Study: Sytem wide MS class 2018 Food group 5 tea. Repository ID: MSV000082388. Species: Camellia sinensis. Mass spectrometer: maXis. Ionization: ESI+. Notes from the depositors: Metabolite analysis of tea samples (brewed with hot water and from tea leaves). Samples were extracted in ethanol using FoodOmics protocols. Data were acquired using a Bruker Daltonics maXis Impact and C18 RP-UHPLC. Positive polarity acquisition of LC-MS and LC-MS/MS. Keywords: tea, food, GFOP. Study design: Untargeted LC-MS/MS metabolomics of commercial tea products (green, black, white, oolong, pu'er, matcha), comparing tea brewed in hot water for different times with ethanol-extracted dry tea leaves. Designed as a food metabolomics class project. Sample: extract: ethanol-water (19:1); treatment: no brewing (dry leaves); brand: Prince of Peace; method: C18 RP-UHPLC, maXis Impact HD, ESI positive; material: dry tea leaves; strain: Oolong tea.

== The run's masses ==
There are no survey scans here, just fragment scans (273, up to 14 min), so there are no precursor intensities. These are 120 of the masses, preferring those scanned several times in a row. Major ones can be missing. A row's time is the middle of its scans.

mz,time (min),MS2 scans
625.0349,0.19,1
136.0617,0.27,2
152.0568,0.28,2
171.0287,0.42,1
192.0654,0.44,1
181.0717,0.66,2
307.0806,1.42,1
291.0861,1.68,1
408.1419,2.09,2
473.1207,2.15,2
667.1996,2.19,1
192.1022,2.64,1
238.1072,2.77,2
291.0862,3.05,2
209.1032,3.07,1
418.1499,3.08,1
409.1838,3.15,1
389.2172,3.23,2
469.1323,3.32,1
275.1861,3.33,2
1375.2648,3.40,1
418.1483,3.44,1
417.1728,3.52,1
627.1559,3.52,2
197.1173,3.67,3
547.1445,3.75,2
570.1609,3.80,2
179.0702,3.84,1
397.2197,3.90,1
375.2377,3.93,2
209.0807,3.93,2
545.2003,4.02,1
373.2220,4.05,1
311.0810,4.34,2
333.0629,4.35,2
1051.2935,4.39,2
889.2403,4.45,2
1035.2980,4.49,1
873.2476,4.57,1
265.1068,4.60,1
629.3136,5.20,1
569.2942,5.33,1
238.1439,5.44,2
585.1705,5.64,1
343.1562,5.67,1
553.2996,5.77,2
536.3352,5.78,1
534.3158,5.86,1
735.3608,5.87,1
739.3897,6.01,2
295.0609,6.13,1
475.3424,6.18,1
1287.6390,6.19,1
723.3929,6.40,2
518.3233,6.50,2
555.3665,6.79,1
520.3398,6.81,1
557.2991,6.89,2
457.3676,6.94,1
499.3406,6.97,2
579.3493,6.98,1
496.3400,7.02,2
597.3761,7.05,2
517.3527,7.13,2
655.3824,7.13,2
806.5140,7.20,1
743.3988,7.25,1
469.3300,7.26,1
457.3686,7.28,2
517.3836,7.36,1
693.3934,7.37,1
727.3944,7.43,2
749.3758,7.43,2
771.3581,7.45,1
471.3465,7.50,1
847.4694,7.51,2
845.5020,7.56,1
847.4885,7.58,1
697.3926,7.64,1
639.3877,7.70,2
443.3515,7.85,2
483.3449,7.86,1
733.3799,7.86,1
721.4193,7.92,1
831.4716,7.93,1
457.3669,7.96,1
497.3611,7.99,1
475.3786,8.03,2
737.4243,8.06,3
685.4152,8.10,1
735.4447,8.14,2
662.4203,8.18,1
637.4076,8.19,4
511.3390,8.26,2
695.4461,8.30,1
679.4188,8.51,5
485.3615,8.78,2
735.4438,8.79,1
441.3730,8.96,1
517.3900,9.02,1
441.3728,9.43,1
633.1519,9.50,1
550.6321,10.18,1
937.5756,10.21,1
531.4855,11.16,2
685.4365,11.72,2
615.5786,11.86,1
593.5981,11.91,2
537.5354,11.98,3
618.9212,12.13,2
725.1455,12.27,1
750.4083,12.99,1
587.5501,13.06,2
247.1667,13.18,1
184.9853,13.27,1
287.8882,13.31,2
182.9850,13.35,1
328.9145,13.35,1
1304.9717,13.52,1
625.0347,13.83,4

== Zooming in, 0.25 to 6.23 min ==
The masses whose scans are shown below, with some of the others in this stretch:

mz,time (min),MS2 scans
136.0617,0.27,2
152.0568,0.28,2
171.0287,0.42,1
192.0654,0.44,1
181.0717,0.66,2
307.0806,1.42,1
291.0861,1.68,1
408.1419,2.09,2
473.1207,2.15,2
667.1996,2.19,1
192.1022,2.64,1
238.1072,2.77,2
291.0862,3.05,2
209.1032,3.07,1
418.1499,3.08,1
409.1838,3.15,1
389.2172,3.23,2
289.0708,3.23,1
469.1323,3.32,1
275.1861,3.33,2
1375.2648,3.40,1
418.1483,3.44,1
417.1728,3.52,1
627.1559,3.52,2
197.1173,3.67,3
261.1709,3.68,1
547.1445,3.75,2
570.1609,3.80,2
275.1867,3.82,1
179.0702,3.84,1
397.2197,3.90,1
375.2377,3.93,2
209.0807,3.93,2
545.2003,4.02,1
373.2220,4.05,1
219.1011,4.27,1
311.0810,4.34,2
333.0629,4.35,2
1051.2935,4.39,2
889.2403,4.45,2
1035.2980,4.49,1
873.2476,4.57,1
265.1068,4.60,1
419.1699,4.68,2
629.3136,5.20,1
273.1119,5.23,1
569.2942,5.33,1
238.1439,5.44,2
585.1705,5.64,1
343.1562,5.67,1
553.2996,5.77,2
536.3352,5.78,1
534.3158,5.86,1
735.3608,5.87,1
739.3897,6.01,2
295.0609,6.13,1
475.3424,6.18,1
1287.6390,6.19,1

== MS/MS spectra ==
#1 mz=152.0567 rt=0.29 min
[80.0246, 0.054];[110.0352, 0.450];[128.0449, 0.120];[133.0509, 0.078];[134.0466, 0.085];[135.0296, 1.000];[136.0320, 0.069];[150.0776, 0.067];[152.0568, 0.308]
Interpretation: Composition C5H6N5O+; not identified further. Confidence 1.00. Class: Imidazopyrimidines.
Peak formulas, by exact mass:
  m/z 152.0568 C5H6N5O+ precursor
  m/z 135.0296 C5H3N4O+ loss of NH3
  m/z 134.0466 C5H4N5+ loss of H2O
  m/z 110.0352 C4H4N3O+ loss of CH2N2
  m/z 80.0246 C3H2N3+ loss of C2H4N2O

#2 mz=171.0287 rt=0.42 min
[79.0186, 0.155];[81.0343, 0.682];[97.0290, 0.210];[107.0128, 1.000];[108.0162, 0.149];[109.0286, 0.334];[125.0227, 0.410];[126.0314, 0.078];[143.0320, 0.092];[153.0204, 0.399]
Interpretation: Tentatively Gallic acid, O=C(O)c1cc(O)c(O)c(O)c1 (C7H6O5, [M+H]+). Confidence 0.63. Class: Benzene and substituted derivatives.
Ranked candidates for C7H6O5 [M+H]+:
  Gallic acid, O=C(O)c1cc(O)c(O)c(O)c1 0.63
  7-oxabicyclo[4.2.0]octa-1(6),2,4-triene-4,5,8,8-tetrol, Oc1ccc2c(c1O)OC2(O)O 0.06
  something else 0.31
Peak formulas, by exact mass:
  m/z 125.0227 C6H5O3+ loss of CH2O2
  m/z 109.0286 C6H5O2+ loss of CH2O3
  m/z 97.0290 C5H5O2+ loss of C2H2O3
  m/z 81.0343 C5H5O+ loss of C2H2O4
  m/z 79.0186 C5H3O+ loss of C2H4O4

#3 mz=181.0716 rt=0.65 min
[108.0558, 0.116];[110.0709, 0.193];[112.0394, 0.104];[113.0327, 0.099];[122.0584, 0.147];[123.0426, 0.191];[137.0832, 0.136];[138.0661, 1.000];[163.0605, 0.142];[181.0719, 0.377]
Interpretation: [M+H]+ of Theobromine (C7H8N4O2); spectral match. [nH]1c(=O)c2c(ncn2C)n(C)c1=O. Belongs to Imidazopyrimidines.
Peak formulas, by exact mass:
  m/z 181.0719 C7H9N4O2+ precursor
  m/z 163.0605 C7H7N4O+ loss of H2O
  m/z 138.0661 C6H8N3O+ loss of HNCO
  m/z 122.0584 C5H6N4+•
  m/z 110.0709 C5H8N3+ loss of C2HNO2
  m/z 108.0558 C5H6N3+ loss of C2H3NO2

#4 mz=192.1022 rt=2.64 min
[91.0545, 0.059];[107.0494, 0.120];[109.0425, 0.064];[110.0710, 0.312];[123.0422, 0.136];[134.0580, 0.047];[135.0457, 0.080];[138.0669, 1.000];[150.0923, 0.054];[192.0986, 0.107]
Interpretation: Composition C11H14NO2+; not identified further. A better scan would help confirm this. Confidence 0.97.
Peak formulas, by exact mass:
  m/z 138.0669 C8H10O2+•
  m/z 107.0494 C7H7O+ loss of C4H7NO
  m/z 91.0545 C7H7+

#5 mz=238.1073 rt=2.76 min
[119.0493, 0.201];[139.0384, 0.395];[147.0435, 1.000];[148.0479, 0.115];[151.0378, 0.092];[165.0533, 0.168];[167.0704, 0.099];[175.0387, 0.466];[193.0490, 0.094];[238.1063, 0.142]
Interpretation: Composition C12H16NO4+; not identified further. Confidence 0.99.
Peak formulas, by exact mass:
  m/z 238.1063 C12H16NO4+ precursor
  m/z 193.0490 C10H9O4+ loss of C2H7N
  m/z 175.0387 C10H7O3+
  m/z 167.0704 C9H11O3+ loss of C3H5NO
  m/z 151.0378 C8H7O3+ loss of C4H9NO
  m/z 147.0435 C9H7O2+ loss of C3H9NO2
  m/z 139.0384 C7H7O3+ loss of C5H9NO
  m/z 119.0493 C8H7O+

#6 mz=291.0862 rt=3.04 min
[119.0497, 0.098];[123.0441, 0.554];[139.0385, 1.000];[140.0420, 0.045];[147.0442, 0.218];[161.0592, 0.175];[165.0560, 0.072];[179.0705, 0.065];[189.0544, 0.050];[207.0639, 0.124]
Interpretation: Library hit: epicatechin; C15H14O6; [M+H]+; c12cc(O)cc(O)c1CC(O)C(c1ccc(O)c(O)c1)O2. Alternative with the same formula: 3`,4,4`,5,7-Pentahydroxyflavan (Oc1cc(O)c2c(c1)OC(c1ccc(O)c(O)c1)CC2O). Compound class: Flavonoids.
Peak formulas, by exact mass:
  m/z 189.0544 C11H9O3+
  m/z 179.0705 C10H11O3+
  m/z 161.0592 C10H9O2+
  m/z 147.0442 C9H7O2+
  m/z 139.0385 C7H7O3+
  m/z 123.0441 C7H7O2+
  m/z 119.0497 C8H7O+

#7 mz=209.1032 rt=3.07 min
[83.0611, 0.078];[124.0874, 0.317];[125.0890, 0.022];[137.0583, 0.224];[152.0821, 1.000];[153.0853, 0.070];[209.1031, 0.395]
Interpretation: Tentatively 8-methylcaffeine, Cc1nc2c(c(=O)n(C)c(=O)n2C)n1C (C9H12N4O2, [M+H]+). Confidence 0.65. Class: Imidazopyrimidines.
Ranked candidates for C9H12N4O2 [M+H]+:
  8-methylcaffeine, Cc1nc2c(c(=O)n(C)c(=O)n2C)n1C 0.65
  something else 0.35
Peak formulas, by exact mass:
  m/z 209.1031 C9H13N4O2+ precursor
  m/z 152.0821 C7H10N3O+ loss of C2H3NO
  m/z 137.0583 C6H7N3O+•
  m/z 124.0874 C6H10N3+ loss of C3H3NO2
  m/z 83.0611 C4H7N2+

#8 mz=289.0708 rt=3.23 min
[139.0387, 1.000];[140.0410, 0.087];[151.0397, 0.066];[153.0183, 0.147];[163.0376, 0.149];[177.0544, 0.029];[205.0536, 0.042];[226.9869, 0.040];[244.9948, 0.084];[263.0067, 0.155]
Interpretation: Ion C15H13O6+, likely [M+H]+ of C15H12O6; structure open. A better scan would help confirm this. Confidence 0.82.
Ranked candidates:
  4-(5,7-dihydroxy-2H-chromen-3-yl)benzene-1,2,3-triol, Oc1cc(O)c2c(c1)OCC(c1ccc(O)c(O)c1O)=C2 as [M+H]+ 0.05
  Oc1ccc2c(c1)OC1c3c(O)cc(O)cc3OC2C1O as [M+H]+ 0.04
  Epigallocatechin, Oc1cc(O)c2c(c1)OC(c1cc(O)c(O)c(O)c1)C(O)C2 as [M+H-H2O]+ 0.03
  2-(3,4-dihydroxyphenyl)-4H-chromene-4,5,7-triol, Oc1cc(O)c2c(c1)OC(c1ccc(O)c(O)c1)=CC2O as [M+H]+ 0.03
  something else 0.85
Peak formulas, by exact mass:
  m/z 153.0183 C7H5O4+
  m/z 151.0397 C8H7O3+
  m/z 139.0387 C7H7O3+

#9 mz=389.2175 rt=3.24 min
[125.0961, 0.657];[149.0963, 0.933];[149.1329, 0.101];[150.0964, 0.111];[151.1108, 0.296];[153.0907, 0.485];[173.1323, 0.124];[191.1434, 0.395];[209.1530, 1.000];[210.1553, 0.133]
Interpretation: Ion C19H33O8+, likely [M+H]+ of C19H32O8; structure open. Confidence 0.99. Class: Fatty Acyls.
Peak formulas, by exact mass:
  m/z 209.1530 C13H21O2+
  m/z 191.1434 C13H19O+
  m/z 173.1323 C13H17+
  m/z 153.0907 C9H13O2+
  m/z 151.1108 C10H15O+
  m/z 149.1329 C11H17+
  m/z 149.0963 C10H13O+
  m/z 125.0961 C8H13O+

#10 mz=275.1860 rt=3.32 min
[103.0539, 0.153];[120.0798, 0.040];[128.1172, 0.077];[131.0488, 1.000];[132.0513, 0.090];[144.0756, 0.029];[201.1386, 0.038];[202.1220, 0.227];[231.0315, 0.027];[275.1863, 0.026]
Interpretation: Ion C15H23N4O+, likely [M+H]+ of C15H22N4O; structure open. Confidence 0.94.
Ranked candidates for C15H22N4O [M+H]+:
  CNC(=N)NCCCCNC(=O)C=Cc1ccccc1 (in silico) 0.22
  something else 0.78
Peak formulas, by exact mass:
  m/z 275.1863 C15H23N4O+ precursor
  m/z 202.1220 C13H16NO+ loss of C2H7N3
  m/z 131.0488 C9H7O+
  m/z 128.1172 C6H14N3+
  m/z 103.0539 C8H7+

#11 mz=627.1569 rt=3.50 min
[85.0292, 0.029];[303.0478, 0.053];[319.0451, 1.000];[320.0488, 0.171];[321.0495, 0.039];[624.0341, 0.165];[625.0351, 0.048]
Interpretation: Composition C27H31O17+; not identified further. Confidence 1.00. Class: Flavonoids.
Peak formulas, by exact mass:
  m/z 319.0451 C15H11O8+

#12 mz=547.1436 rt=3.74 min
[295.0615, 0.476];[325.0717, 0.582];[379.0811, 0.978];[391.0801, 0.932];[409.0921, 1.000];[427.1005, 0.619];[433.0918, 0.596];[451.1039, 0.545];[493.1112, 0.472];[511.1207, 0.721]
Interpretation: Likely Isoschaftoside, O=c1cc(-c2ccc(O)cc2)oc2c(C3OC(CO)C(O)C(O)C3O)c(O)c(C3OCC(O)C(O)C3O)c(O)c12 or a close isomer (C26H28O14, [M+H-H2O]+). Confidence 0.81. Class: Flavonoids.
Peak formulas, by exact mass:
  m/z 511.1207 C26H23O11+ loss of 2 H2O
  m/z 493.1112 C26H21O10+ loss of 3 H2O
  m/z 451.1039 C24H19O9+
  m/z 433.0918 C24H17O8+
  m/z 427.1005 C22H19O9+
  m/z 409.0921 C22H17O8+
  m/z 379.0811 C21H15O7+
  m/z 325.0717 C18H13O6+

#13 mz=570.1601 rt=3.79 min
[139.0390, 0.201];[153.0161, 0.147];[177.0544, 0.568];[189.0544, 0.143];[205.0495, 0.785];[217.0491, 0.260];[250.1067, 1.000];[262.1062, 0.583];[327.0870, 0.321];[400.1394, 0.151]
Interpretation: Level 2: Purines V-VIII gallate | C28H27NO12 | [M+H]+ | CCN1C(=O)CCC1c1c(O)cc(O)c2c1OC(c1cc(O)c(O)c(O)c1)C(OC(=O)c1cc(O)c(O)c(O)c1)C2 Isomers are not excluded.
Peak formulas, by exact mass:
  m/z 400.1394 C21H22NO7+
  m/z 327.0870 C18H15O6+
  m/z 262.1062 C14H16NO4+
  m/z 250.1067 C13H16NO4+
  m/z 217.0491 C12H9O4+
  m/z 205.0495 C11H9O4+
  m/z 189.0544 C11H9O3+
  m/z 177.0544 C10H9O3+
  m/z 139.0390 C7H7O3+

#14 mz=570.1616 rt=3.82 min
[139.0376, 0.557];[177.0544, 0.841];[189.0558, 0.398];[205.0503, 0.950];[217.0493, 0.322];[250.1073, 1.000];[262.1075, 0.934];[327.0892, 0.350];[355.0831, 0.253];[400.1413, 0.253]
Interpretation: C28H27NO12, seen as [M+H]+. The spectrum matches Purines V-VIII gallate, CCN1C(=O)CCC1c1c(O)cc(O)c2c1OC(c1cc(O)c(O)c(O)c1)C(OC(=O)c1cc(O)c(O)c(O)c1)C2 (MSI level 2).
Peak formulas, by exact mass:
  m/z 355.0831 C22H13NO4+•
  m/z 327.0892 C21H13NO3+•
  m/z 262.1075 C14H16NO4+
  m/z 250.1073 C13H16NO4+
  m/z 217.0493 C12H9O4+
  m/z 177.0544 C10H9O3+

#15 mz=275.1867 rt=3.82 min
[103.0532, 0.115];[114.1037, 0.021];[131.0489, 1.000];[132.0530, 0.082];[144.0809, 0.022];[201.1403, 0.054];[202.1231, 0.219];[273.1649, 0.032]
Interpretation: Ion C15H23N4O+, likely [M+H]+ of C15H22N4O; structure open. Confidence 0.94.
Ranked candidates for C15H22N4O [M+H]+:
  CNC(=N)NCCCCNC(=O)C=Cc1ccccc1 (in silico) 0.22
  something else 0.78
Peak formulas, by exact mass:
  m/z 202.1231 C13H16NO+ loss of C2H7N3
  m/z 131.0489 C9H7O+
  m/z 103.0532 C8H7+

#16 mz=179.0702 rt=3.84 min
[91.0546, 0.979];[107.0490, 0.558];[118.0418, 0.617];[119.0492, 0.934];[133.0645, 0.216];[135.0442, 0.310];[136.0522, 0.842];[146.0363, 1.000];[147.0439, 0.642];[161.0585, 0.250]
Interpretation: Ion C10H11O3+, likely [M+H]+ of C10H10O3; structure open. Confidence 0.94.
Ranked candidates for C10H10O3 [M+H]+:
  Coniferyl aldehyde, COc1cc(C=CC=O)ccc1O 0.15
  3-(3-hydroxy-4-methoxyphenyl)prop-2-enal, COc1ccc(C=CC=O)cc1O 0.14
  3-(2-hydroxy-3-methoxyphenyl)prop-2-enal, COc1cccc(C=CC=O)c1O 0.05
  3-(3-hydroxy-2-methoxyphenyl)prop-2-enal, COc1c(O)cccc1C=CC=O 0.04
  something else 0.62
Peak formulas, by exact mass:
  m/z 161.0585 C10H9O2+ loss of H2O
  m/z 147.0439 C9H7O2+ loss of CH4O
  m/z 146.0363 C9H6O2+•
  m/z 136.0522 C8H8O2+•
  m/z 135.0442 C8H7O2+ loss of C2H4O
  m/z 133.0645 C9H9O+ loss of CH2O2
  m/z 119.0492 C8H7O+ loss of C2H4O2
  m/z 118.0418 C8H6O+•
  m/z 107.0490 C7H7O+ loss of C3H4O2
  m/z 91.0546 C7H7+ loss of C3H4O3

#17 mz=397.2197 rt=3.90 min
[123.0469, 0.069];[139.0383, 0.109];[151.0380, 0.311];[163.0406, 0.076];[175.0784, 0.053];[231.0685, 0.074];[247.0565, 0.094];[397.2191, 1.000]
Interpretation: Tentatively Tsangane L 3-glucoside, CC1=C(CCC(C)O)C(C)(C)CC(OC2OC(CO)C(O)C(O)C2O)C1 or a related isomer (C19H34O7, [M+Na]+). Confidence 0.61. Class: Prenol lipids. Another ion of the same compound would help confirm this.
Peak formulas, by exact mass:
  m/z 397.2191 C19H34NaO7+ precursor
  m/z 151.0380 C8H7O3+
  m/z 139.0383 C7H7O3+

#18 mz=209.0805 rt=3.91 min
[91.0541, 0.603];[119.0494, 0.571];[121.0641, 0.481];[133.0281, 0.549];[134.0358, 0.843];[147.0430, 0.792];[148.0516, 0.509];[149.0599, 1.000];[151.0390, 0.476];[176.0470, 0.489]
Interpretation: Composition C11H13O4+; not identified further. Confidence 1.00.
Ranked candidates for C11H12O4 [M+H]+:
  Sinapaldehyde, COc1cc(C=CC=O)cc(OC)c1O 0.15
  something else 0.85
Peak formulas, by exact mass:
  m/z 176.0470 C10H8O3+•
  m/z 151.0390 C8H7O3+ loss of C3H6O
  m/z 149.0599 C9H9O2+ loss of C2H4O2
  m/z 148.0516 C9H8O2+•
  m/z 147.0430 C9H7O2+ loss of C2H6O2
  m/z 134.0358 C8H6O2+•
  m/z 133.0281 C8H5O2+ loss of C3H8O2
  m/z 121.0641 C8H9O+ loss of C3H4O3
  m/z 119.0494 C8H7O+ loss of C3H6O3
  m/z 91.0541 C7H7+

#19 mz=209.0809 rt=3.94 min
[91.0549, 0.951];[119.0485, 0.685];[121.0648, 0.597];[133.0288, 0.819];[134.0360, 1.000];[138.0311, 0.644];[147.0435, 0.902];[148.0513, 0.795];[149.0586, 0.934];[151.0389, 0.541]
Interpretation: Composition C11H13O4+; not identified further. Confidence 1.00.
Ranked candidates for C11H12O4 [M+H]+:
  Sinapaldehyde, COc1cc(C=CC=O)cc(OC)c1O 0.15
  something else 0.85
Peak formulas, by exact mass:
  m/z 151.0389 C8H7O3+ loss of C3H6O
  m/z 149.0586 C9H9O2+ loss of C2H4O2
  m/z 148.0513 C9H8O2+•
  m/z 147.0435 C9H7O2+ loss of C2H6O2
  m/z 138.0311 C7H6O3+•
  m/z 134.0360 C8H6O2+•
  m/z 133.0288 C8H5O2+ loss of C3H8O2
  m/z 121.0648 C8H9O+ loss of C3H4O3
  m/z 119.0485 C8H7O+ loss of C3H6O3
  m/z 91.0549 C7H7+

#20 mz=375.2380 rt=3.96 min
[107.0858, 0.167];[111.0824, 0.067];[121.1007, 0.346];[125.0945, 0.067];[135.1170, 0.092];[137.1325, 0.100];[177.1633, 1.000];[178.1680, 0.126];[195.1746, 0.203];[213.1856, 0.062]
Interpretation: Elutes with scan 17, and the two masses fit one molecule, C19H34O7, as [M+Na]+ there and [M+H]+ here. Tentatively Tsangane L 3-glucoside, CC1=C(CCC(C)O)C(C)(C)CC(OC2OC(CO)C(O)C(O)C2O)C1 or a related isomer (C19H34O7, [M+H]+). Confidence 0.65. Class: Prenol lipids.
Ranked candidates for C19H34O7 [M+H]+:
  Tsangane L 3-glucoside, CC1=C(CCC(C)O)C(C)(C)CC(OC2OC(CO)C(O)C(O)C2O)C1 0.34
  CC1=C(CCC(C)OC2OC(CO)C(O)C(O)C2O)C(C)(C)CC(O)C1 0.12
  something else 0.54
Peak formulas, by exact mass:
  m/z 213.1856 C13H25O2+
  m/z 195.1746 C13H23O+
  m/z 177.1633 C13H21+
  m/z 137.1325 C10H17+
  m/z 135.1170 C10H15+
  m/z 121.1007 C9H13+
  m/z 107.0858 C8H11+

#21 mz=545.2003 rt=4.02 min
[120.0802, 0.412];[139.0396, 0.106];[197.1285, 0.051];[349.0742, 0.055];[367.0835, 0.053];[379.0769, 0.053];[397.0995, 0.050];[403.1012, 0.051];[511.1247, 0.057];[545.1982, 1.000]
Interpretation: By mass alone: 120.0802 C8H10N+. Commonly read as 120.0802 (phenylalanine immonium), though other structures fit. Ranked ion formulas (unconfirmed): C27H30N4NaO7+, score 0.09.

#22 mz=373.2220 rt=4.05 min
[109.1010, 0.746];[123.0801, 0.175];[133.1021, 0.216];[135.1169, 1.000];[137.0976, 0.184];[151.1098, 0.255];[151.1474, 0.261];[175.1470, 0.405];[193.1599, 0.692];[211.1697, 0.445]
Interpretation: Ion C19H33O7+, likely [M+H]+ of C19H32O7; structure open. Confidence 0.95. Class: Fatty Acyls.
Ranked candidates for C19H32O7 [M+H]+:
  CC1=CC(=O)CC(C)(C)C1CCC(C)OC1OC(CO)C(O)C(O)C1O 0.12
  something else 0.88
Peak formulas, by exact mass:
  m/z 211.1697 C13H23O2+
  m/z 175.1470 C13H19+
  m/z 151.1474 C11H19+
  m/z 135.1169 C10H15+
  m/z 123.0801 C8H11O+
  m/z 109.1010 C8H13+

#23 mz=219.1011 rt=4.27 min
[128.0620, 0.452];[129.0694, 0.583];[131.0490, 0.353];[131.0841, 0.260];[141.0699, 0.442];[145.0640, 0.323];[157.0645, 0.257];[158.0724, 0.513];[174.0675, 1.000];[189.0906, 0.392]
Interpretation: Composition C13H15O3+; not identified further. Confidence 1.00.
Peak formulas, by exact mass:
  m/z 189.0906 C12H13O2+ loss of CH2O
  m/z 174.0675 C11H10O2+•
  m/z 158.0724 C11H10O+•
  m/z 157.0645 C11H9O+ loss of C2H6O2
  m/z 145.0640 C10H9O+ loss of C3H6O2
  m/z 141.0699 C11H9+ loss of C2H6O3
  m/z 131.0490 C9H7O+ loss of C4H8O2
  m/z 129.0694 C10H9+ loss of C3H6O3
  m/z 128.0620 C10H8+•

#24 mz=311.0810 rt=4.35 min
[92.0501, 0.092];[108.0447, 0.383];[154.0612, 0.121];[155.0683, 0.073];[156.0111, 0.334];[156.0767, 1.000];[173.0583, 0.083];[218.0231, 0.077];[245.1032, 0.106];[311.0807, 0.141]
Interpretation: Likely Sulfadimethoxine, COc1cc(NS(=O)(=O)c2ccc(N)cc2)nc(OC)n1 (C12H14N4O4S, [M+H]+). Confidence 0.79. Class: Benzene and substituted derivatives.
Ranked candidates for C12H14N4O4S [M+H]+:
  Sulfadimethoxine, COc1cc(NS(=O)(=O)c2ccc(N)cc2)nc(OC)n1 0.79
  sulphamoprine, COc1cc(OC)nc(NS(=O)(=O)c2ccc(N)cc2)n1 0.09
  Sulfadoxine, COc1ncnc(NS(=O)(=O)c2ccc(N)cc2)c1OC 0.05
  something else 0.07
Peak formulas, by exact mass:
  m/z 311.0807 C12H15N4O4S+ precursor
  m/z 245.1032 C12H13N4O2+ loss of H2O2S
  m/z 218.0231 C6H8N3O4S+ (*S(=O)(=O)Nc1cc(OC)nc(OC)n1)
  m/z 156.0767 C6H10N3O2+ (*Nc1cc(OC)nc(OC)n1)
  m/z 156.0111 C6H6NO2S+ (*S(=O)(=O)c1ccc(N)cc1)
  m/z 154.0612 C6H8N3O2+ (*Nc1cc(OC)nc(OC)n1)
  m/z 108.0447 C6H6NO+
  m/z 92.0501 C6H6N+ (*c1ccc(N)cc1)

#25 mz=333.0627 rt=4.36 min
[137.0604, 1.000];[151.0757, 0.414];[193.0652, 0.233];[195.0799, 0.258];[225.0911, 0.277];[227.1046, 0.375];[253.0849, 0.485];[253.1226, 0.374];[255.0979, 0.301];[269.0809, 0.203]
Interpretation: Elutes with scan 24, and together they fit one molecule, C12H14N4O4S, as [M+H]+ there and [M+Na]+ here. That would make the ion C12H14N4NaO4S+.

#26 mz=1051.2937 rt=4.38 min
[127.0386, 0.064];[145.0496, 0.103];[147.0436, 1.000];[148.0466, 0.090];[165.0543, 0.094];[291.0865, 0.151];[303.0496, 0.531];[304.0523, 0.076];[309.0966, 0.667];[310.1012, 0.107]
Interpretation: Ion C47H55O27+, likely [M+H]+ of C47H54O27; structure open. Confidence 0.97. Class: Flavonoids.
Ranked candidates for C47H54O27 [M+H]+:
  Camelliquercetiside A, CC1OC(OCC2OC(Oc3c(-c4ccc(O)c(O)c4)oc4cc(O)cc(O)c4c3=O)C(OC(=O)C=Cc3ccc(O)cc3)C(OC3OCC(O)C(O)C3O)C2O)C(O)C(OC2OC(CO)C(O)C(O)C2O)C1O 0.11
  something else 0.89
Peak formulas, by exact mass:
  m/z 309.0966 C15H17O7+
  m/z 303.0496 C15H11O7+
  m/z 291.0865 C15H15O6+
  m/z 165.0543 C9H9O3+
  m/z 147.0436 C9H7O2+
  m/z 145.0496 C6H9O4+
  m/z 127.0386 C6H7O3+

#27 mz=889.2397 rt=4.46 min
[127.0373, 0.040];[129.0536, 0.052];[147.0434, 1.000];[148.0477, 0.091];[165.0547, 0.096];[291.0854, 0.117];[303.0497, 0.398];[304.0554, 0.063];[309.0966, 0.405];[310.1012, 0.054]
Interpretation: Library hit: camelliquercetiside C; C41H44O22; [M+H]+; CC1OC(OCC2OC(Oc3c(-c4ccc(O)c(O)c4)oc4cc(O)cc(O)c4c3=O)C(OC(=O)C=Cc3ccc(O)cc3)C(OC3OCC(O)C(O)C3O)C2O)C(O)C(O)C1O. A positional isomer or stereoisomer could give the same spectrum. Belongs to Phenylpropanoids and polyketides > Flavonoids.
Peak formulas, by exact mass:
  m/z 309.0966 C15H17O7+
  m/z 303.0497 C15H11O7+
  m/z 291.0854 C15H15O6+
  m/z 165.0547 C9H9O3+
  m/z 147.0434 C9H7O2+
  m/z 129.0536 C6H9O3+

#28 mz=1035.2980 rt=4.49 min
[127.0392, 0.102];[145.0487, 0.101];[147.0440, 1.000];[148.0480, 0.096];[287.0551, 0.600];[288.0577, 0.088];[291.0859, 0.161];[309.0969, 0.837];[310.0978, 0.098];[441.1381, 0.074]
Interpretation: Tentatively CC1OC(OCC2OC(Oc3c(-c4ccc(O)cc4)oc4cc(O)cc(O)c4c3=O)C(OC(=O)C=Cc3ccc(O)cc3)C(OC3OCC(O)C(O)C3O)C2O)C(O)C(OC2OC(CO)C(O)C(O)C2O)C1O or a related isomer (C47H54O26, [M+H]+). Confidence 0.53. Class: Flavonoids.
Ranked candidates for C47H54O26 [M+H]+:
  CC1OC(OCC2OC(Oc3c(-c4ccc(O)cc4)oc4cc(O)cc(O)c4c3=O)C(OC(=O)C=Cc3ccc(O)cc3)C(OC3OCC(O)C(O)C3O)C2O)C(O)C(OC2OC(CO)C(O)C(O)C2O)C1O 0.40
  CC1OC(OCC2OC(Oc3c(-c4ccc(O)cc4)oc4cc(O)cc(O)c4c3=O)C(OC(=O)C=Cc3ccc(O)cc3)C(OC3OC(CO)C(O)C(O)C3O)C2O)C(O)C(OC2OCC(O)C(O)C2O)C1O (in silico) 0.04
  something else 0.56
Peak formulas, by exact mass:
  m/z 441.1381 C20H25O11+
  m/z 309.0969 C15H17O7+
  m/z 291.0859 C15H15O6+
  m/z 287.0551 C15H11O6+
  m/z 147.0440 C9H7O2+
  m/z 145.0487 C6H9O4+
  m/z 127.0392 C6H7O3+

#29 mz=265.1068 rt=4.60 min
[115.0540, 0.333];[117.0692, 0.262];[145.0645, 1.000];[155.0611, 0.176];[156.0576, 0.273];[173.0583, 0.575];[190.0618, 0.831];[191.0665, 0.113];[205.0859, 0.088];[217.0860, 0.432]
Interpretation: Composition C14H17O5+; not identified further. Confidence 0.97.
Ranked candidates:
  COC(=O)C=CC=Cc1cc(OC)c(O)c(OC)c1 as [M+H]+ 0.06
  COc1cc(C2OCC3C(O)OCC23)cc(OC)c1O as [M+H-H2O]+ 0.05
  something else 0.89
Peak formulas, by exact mass:
  m/z 217.0860 C13H13O3+ loss of CH4O2
  m/z 205.0859 C12H13O3+ loss of C2H4O2
  m/z 190.0618 C11H10O3+•
  m/z 156.0576 C11H8O+•
  m/z 145.0645 C10H9O+
  m/z 117.0692 C9H9+
  m/z 115.0540 C9H7+

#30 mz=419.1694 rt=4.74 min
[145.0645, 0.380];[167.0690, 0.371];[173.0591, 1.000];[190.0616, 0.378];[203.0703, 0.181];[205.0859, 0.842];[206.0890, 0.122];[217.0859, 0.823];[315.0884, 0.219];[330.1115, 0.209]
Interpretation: C22H26O8, [M+H]+: syringaresinol or an isomer (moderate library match). c1(OC)cc(C2OCC3C(c4cc(OC)c(O)c(OC)c4)OCC23)cc(OC)c1O. (Lignans, neolignans and related compounds > Furanoid lignans).
Peak formulas, by exact mass:
  m/z 217.0859 C13H13O3+
  m/z 205.0859 C12H13O3+
  m/z 203.0703 C12H11O3+
  m/z 190.0616 C11H10O3+•
  m/z 173.0591 C11H9O2+
  m/z 145.0645 C10H9O+

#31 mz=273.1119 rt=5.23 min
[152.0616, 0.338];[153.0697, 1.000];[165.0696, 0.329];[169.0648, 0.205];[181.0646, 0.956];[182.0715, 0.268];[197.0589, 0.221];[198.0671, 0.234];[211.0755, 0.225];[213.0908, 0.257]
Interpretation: Ion C16H17O4+, likely [M+H]+ of C16H16O4; structure open. Confidence 0.96.
Ranked candidates for C16H16O4 [M+H]+:
  COc1ccc(C=Cc2ccc(OC)c(O)c2)cc1O 0.10
  3,3'-dimethoxystilbene-4,4'-diol, COc1cc(C=Cc2ccc(O)c(OC)c2)ccc1O 0.08
  COc1ccc(C=Cc2ccc(O)c(OC)c2)cc1O (in silico) 0.03
  something else 0.79
Peak formulas, by exact mass:
  m/z 213.0908 C14H13O2+ loss of C2H4O2
  m/z 211.0755 C14H11O2+ loss of C2H6O2
  m/z 198.0671 C13H10O2+•
  m/z 197.0589 C13H9O2+ loss of C3H8O2
  m/z 182.0715 C13H10O+•
  m/z 181.0646 C13H9O+ loss of C3H8O3
  m/z 169.0648 C12H9O+
  m/z 165.0696 C13H9+
  m/z 153.0697 C12H9+
  m/z 152.0616 C12H8+•

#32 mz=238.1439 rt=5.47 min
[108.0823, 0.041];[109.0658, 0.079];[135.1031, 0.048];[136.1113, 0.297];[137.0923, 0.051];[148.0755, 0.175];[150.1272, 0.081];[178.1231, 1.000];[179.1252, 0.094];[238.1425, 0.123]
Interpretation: Ion C13H20NO3+, likely [M+H]+ of C13H19NO3; structure open. Confidence 0.89.
Peak formulas, by exact mass:
  m/z 238.1425 C13H20NO3+ precursor
  m/z 178.1231 C11H16NO+ loss of C2H4O2
  m/z 150.1272 C10H16N+ loss of C3H4O3
  m/z 148.0755 C9H10NO+ loss of C4H10O2
  m/z 136.1113 C9H14N+

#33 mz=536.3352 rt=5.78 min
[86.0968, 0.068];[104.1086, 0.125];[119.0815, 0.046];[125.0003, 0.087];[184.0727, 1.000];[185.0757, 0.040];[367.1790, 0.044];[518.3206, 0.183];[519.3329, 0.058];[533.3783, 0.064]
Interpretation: Ion C26H51NO8P+, likely [M+H]+ of C26H50NO8P; structure open. Confidence 0.76. Class: Glycerophospholipids. A better scan would help confirm this.
Peak formulas, by exact mass:
  m/z 184.0727 C5H15NO4P+
  m/z 125.0003 C2H6O4P+
  m/z 86.0968 C5H12N+

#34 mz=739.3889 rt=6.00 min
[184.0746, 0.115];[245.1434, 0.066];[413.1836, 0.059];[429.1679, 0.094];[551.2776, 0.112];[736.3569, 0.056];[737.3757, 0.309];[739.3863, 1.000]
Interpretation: Level 4: C41H48F2N8O3 | [M+H]+.
Peak formulas, by exact mass:
  m/z 739.3863 C41H49F2N8O3+ precursor
  m/z 551.2776 C32H35N6O3+
  m/z 429.1679 C23H21N6O3+
  m/z 245.1434 C10H17F2N5+•

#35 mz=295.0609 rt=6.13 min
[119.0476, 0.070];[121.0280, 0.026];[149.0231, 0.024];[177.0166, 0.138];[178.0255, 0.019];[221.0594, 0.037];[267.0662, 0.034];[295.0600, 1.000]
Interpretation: Ion C17H11O5+, likely [M+H]+ of C17H10O5; structure open.

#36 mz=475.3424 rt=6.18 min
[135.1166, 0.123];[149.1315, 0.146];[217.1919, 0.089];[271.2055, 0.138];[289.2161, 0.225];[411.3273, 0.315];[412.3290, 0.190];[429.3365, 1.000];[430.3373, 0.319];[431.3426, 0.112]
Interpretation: Best ion formula, uncertain: C29H47O5+. The call may need more than this one scan. Confidence 0.67.
Peak formulas, by exact mass:
  m/z 429.3365 C28H45O3+ loss of CH2O2
  m/z 289.2161 C19H29O2+
  m/z 271.2055 C19H27O+
  m/z 149.1315 C11H17+
  m/z 135.1166 C10H15+

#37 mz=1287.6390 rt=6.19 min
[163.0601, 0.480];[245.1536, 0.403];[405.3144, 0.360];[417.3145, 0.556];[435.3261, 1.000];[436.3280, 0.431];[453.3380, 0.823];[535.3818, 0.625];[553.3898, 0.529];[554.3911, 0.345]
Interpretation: Tentatively Floratheasaponin E, CC=C(C)C(=O)OC1C(OC(=O)C(C)=CC)C2(CO)C(CC1(C)C)C1=CCC3C4(C)CCC(OC5OC(C(=O)O)C(O)C(OC6OCC(O)C(O)C6OC6OC(C)C(O)C(O)C6O)C5OC5OC(CO)C(O)C(O)C5O)C(C)(C)C4CCC3(C)C1(C)C(O)C2O or a related isomer (C63H98O27, [M+H]+). Confidence 0.52. Class: Prenol lipids.
Ranked candidates for C63H98O27 [M+H]+:
  Floratheasaponin E, CC=C(C)C(=O)OC1C(OC(=O)C(C)=CC)C2(CO)C(CC1(C)C)C1=CCC3C4(C)CCC(OC5OC(C(=O)O)C(O)C(OC6OCC(O)C(O)C6OC6OC(C)C(O)C(O)C6O)C5OC5OC(CO)C(O)C(O)C5O)C(C)(C)C4CCC3(C)C1(C)C(O)C2O 0.16
  something else 0.84
Peak formulas, by exact mass:
  m/z 435.3261 C30H43O2+
  m/z 417.3145 C30H41O+
  m/z 405.3144 C29H41O+
  m/z 245.1536 C16H21O2+
  m/z 163.0601 C6H11O5+

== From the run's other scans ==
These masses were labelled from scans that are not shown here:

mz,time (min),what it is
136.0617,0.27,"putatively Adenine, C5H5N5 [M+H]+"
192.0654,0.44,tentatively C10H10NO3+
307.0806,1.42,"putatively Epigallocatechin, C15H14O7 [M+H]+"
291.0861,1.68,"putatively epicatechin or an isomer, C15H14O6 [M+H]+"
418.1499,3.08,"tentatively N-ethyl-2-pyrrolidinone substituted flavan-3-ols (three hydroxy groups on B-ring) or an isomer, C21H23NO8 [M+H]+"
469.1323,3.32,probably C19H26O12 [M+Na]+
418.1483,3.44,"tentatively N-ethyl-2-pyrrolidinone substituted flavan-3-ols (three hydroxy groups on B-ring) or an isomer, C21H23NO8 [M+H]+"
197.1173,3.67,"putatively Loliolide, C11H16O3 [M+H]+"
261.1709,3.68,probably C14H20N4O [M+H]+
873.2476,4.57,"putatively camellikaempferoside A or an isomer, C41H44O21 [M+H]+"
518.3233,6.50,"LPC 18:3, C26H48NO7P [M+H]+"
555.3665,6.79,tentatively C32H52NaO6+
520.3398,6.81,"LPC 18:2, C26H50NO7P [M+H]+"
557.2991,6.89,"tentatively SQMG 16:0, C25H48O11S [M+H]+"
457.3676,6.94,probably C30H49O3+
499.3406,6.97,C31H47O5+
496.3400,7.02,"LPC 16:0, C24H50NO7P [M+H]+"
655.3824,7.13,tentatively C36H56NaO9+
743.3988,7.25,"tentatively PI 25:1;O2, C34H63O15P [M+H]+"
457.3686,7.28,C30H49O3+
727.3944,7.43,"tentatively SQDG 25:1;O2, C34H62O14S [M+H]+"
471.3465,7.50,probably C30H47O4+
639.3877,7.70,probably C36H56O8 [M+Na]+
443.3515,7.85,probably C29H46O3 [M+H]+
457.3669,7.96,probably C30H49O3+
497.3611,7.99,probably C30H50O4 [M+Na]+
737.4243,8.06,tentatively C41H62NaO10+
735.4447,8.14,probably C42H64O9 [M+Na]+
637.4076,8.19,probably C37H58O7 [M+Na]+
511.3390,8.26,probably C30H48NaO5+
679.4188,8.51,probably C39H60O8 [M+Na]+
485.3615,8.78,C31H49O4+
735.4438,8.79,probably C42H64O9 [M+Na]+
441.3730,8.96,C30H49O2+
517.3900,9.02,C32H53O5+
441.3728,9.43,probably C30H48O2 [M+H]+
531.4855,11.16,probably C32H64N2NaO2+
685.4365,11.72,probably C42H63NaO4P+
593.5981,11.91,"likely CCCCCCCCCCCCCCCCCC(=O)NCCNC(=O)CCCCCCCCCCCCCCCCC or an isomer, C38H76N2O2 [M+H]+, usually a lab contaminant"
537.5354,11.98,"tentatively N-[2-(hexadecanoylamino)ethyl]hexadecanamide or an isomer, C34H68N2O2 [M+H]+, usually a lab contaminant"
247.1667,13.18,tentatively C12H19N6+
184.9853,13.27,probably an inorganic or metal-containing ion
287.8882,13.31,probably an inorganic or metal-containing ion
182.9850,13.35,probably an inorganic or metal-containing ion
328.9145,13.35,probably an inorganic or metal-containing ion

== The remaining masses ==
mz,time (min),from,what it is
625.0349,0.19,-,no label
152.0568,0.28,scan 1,C5H6N5O+
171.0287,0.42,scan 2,"tentatively Gallic acid, C7H6O5 [M+H]+"
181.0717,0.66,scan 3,"putatively Theobromine, C7H8N4O2 [M+H]+"
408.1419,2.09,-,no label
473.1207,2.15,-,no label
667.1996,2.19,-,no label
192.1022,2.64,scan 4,probably C11H14NO2+
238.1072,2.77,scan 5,C12H16NO4+
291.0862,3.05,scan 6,"putatively epicatechin or an isomer, C15H14O6 [M+H]+"
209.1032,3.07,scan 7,"tentatively 8-methylcaffeine, C9H12N4O2 [M+H]+"
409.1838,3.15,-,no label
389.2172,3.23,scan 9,probably C19H32O8 [M+H]+
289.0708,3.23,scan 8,probably C15H12O6 [M+H]+
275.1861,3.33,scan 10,probably C15H22N4O [M+H]+
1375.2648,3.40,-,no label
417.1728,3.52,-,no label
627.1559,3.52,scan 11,C27H31O17+
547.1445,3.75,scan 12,"likely Isoschaftoside or an isomer, C26H28O14 [M+H-H2O]+"
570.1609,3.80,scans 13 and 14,"putatively Purines V-VIII gallate, C28H27NO12 [M+H]+"
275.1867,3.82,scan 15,probably C15H22N4O [M+H]+
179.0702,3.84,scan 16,probably C10H10O3 [M+H]+
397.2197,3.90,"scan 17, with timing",probably [M+Na]+ of the molecule that gives 375.2377 (tentatively Tsangane L 3-glucoside or an isomer)
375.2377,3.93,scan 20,"tentatively Tsangane L 3-glucoside or an isomer, C19H34O7 [M+H]+"
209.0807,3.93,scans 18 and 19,C11H13O4+
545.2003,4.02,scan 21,no label
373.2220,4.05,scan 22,probably C19H32O7 [M+H]+
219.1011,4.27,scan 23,C13H15O3+
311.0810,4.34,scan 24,"likely Sulfadimethoxine, C12H14N4O4S [M+H]+, often an added standard"
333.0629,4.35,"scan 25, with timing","probably [M+Na]+ of the molecule that gives 311.0810 (likely Sulfadimethoxine), often an added standard"
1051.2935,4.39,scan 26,probably C47H54O27 [M+H]+
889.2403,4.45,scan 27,"putatively camelliquercetiside C or an isomer, C41H44O22 [M+H]+"
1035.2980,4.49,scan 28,"tentatively CC1OC(OCC2OC(Oc3c(-c4ccc(O)cc4)oc4cc(O)cc(O)c4c3=O)C(OC(=O)C=Cc3ccc(O)cc3)C(OC3OCC(O)C(O)C3O)C2O)C(O)C(OC2OC(CO)C(O)C(O)C2O)C1O or an isomer, C47H54O26 [M+H]+"
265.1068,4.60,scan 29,C14H17O5+
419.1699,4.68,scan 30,"tentatively syringaresinol or an isomer, C22H26O8 [M+H]+"
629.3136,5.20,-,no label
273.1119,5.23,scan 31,probably C16H16O4 [M+H]+
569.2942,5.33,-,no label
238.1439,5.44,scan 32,probably C13H19NO3 [M+H]+
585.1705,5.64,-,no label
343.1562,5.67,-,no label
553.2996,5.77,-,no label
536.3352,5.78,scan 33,probably C26H50NO8P [M+H]+
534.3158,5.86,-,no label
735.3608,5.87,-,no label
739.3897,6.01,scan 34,probably C41H48F2N8O3 [M+H]+
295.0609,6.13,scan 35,probably C17H10O5 [M+H]+
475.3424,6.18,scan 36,tentatively C29H47O5+
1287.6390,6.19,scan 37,"tentatively Floratheasaponin E or an isomer, C63H98O27 [M+H]+"
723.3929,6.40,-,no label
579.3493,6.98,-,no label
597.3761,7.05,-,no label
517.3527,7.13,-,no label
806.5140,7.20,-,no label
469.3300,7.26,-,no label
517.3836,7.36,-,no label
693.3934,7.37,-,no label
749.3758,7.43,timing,probably [M+Na]+ of the molecule that gives 727.3944 (tentatively SQDG 25:1;O2)
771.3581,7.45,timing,probably [M+2Na-H]+ of the molecule that gives 727.3944 (tentatively SQDG 25:1;O2)
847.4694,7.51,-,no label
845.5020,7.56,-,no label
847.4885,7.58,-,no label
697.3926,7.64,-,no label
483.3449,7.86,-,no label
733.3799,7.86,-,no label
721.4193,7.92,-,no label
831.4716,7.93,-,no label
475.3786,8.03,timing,probably [M+H]+ of the molecule that gives 497.3611 (C30H50O4)
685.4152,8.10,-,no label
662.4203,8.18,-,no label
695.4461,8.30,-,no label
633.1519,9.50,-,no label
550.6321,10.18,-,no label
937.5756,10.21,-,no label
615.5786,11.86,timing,"probably [M+Na]+ of the molecule that gives 593.5981 (C38H76N2O2), usually a lab contaminant"
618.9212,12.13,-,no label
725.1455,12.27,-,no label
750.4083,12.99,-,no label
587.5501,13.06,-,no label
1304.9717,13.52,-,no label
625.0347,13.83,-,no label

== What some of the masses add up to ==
- At 3.93 min, 2 masses probably come from one molecule, tentatively Tsangane L 3-glucoside or an isomer (C19H34O7): 375.2377 [M+H]+ and 397.2197 [M+Na]+.
- At 4.34 min, 2 masses probably come from one molecule, likely Sulfadimethoxine (C12H14N4O4S), often an added standard: 311.0810 [M+H]+ and 333.0629 [M+Na]+.
- At 7.43 min, 3 masses probably come from one molecule, tentatively SQDG 25:1;O2 (C34H62O14S): 727.3944 [M+H]+, 749.3758 [M+Na]+ and 771.3581 [M+2Na-H]+.
- At 7.99 min, 2 masses probably come from one molecule, C30H50O4: 497.3611 [M+Na]+ and 475.3786 [M+H]+.
- At 11.91 min, 2 masses probably come from one molecule, likely CCCCCCCCCCCCCCCCCC(=O)NCCNC(=O)CCCCCCCCCCCCCCCCC or an isomer (C38H76N2O2), usually a lab contaminant: 593.5981 [M+H]+ and 615.5786 [M+Na]+.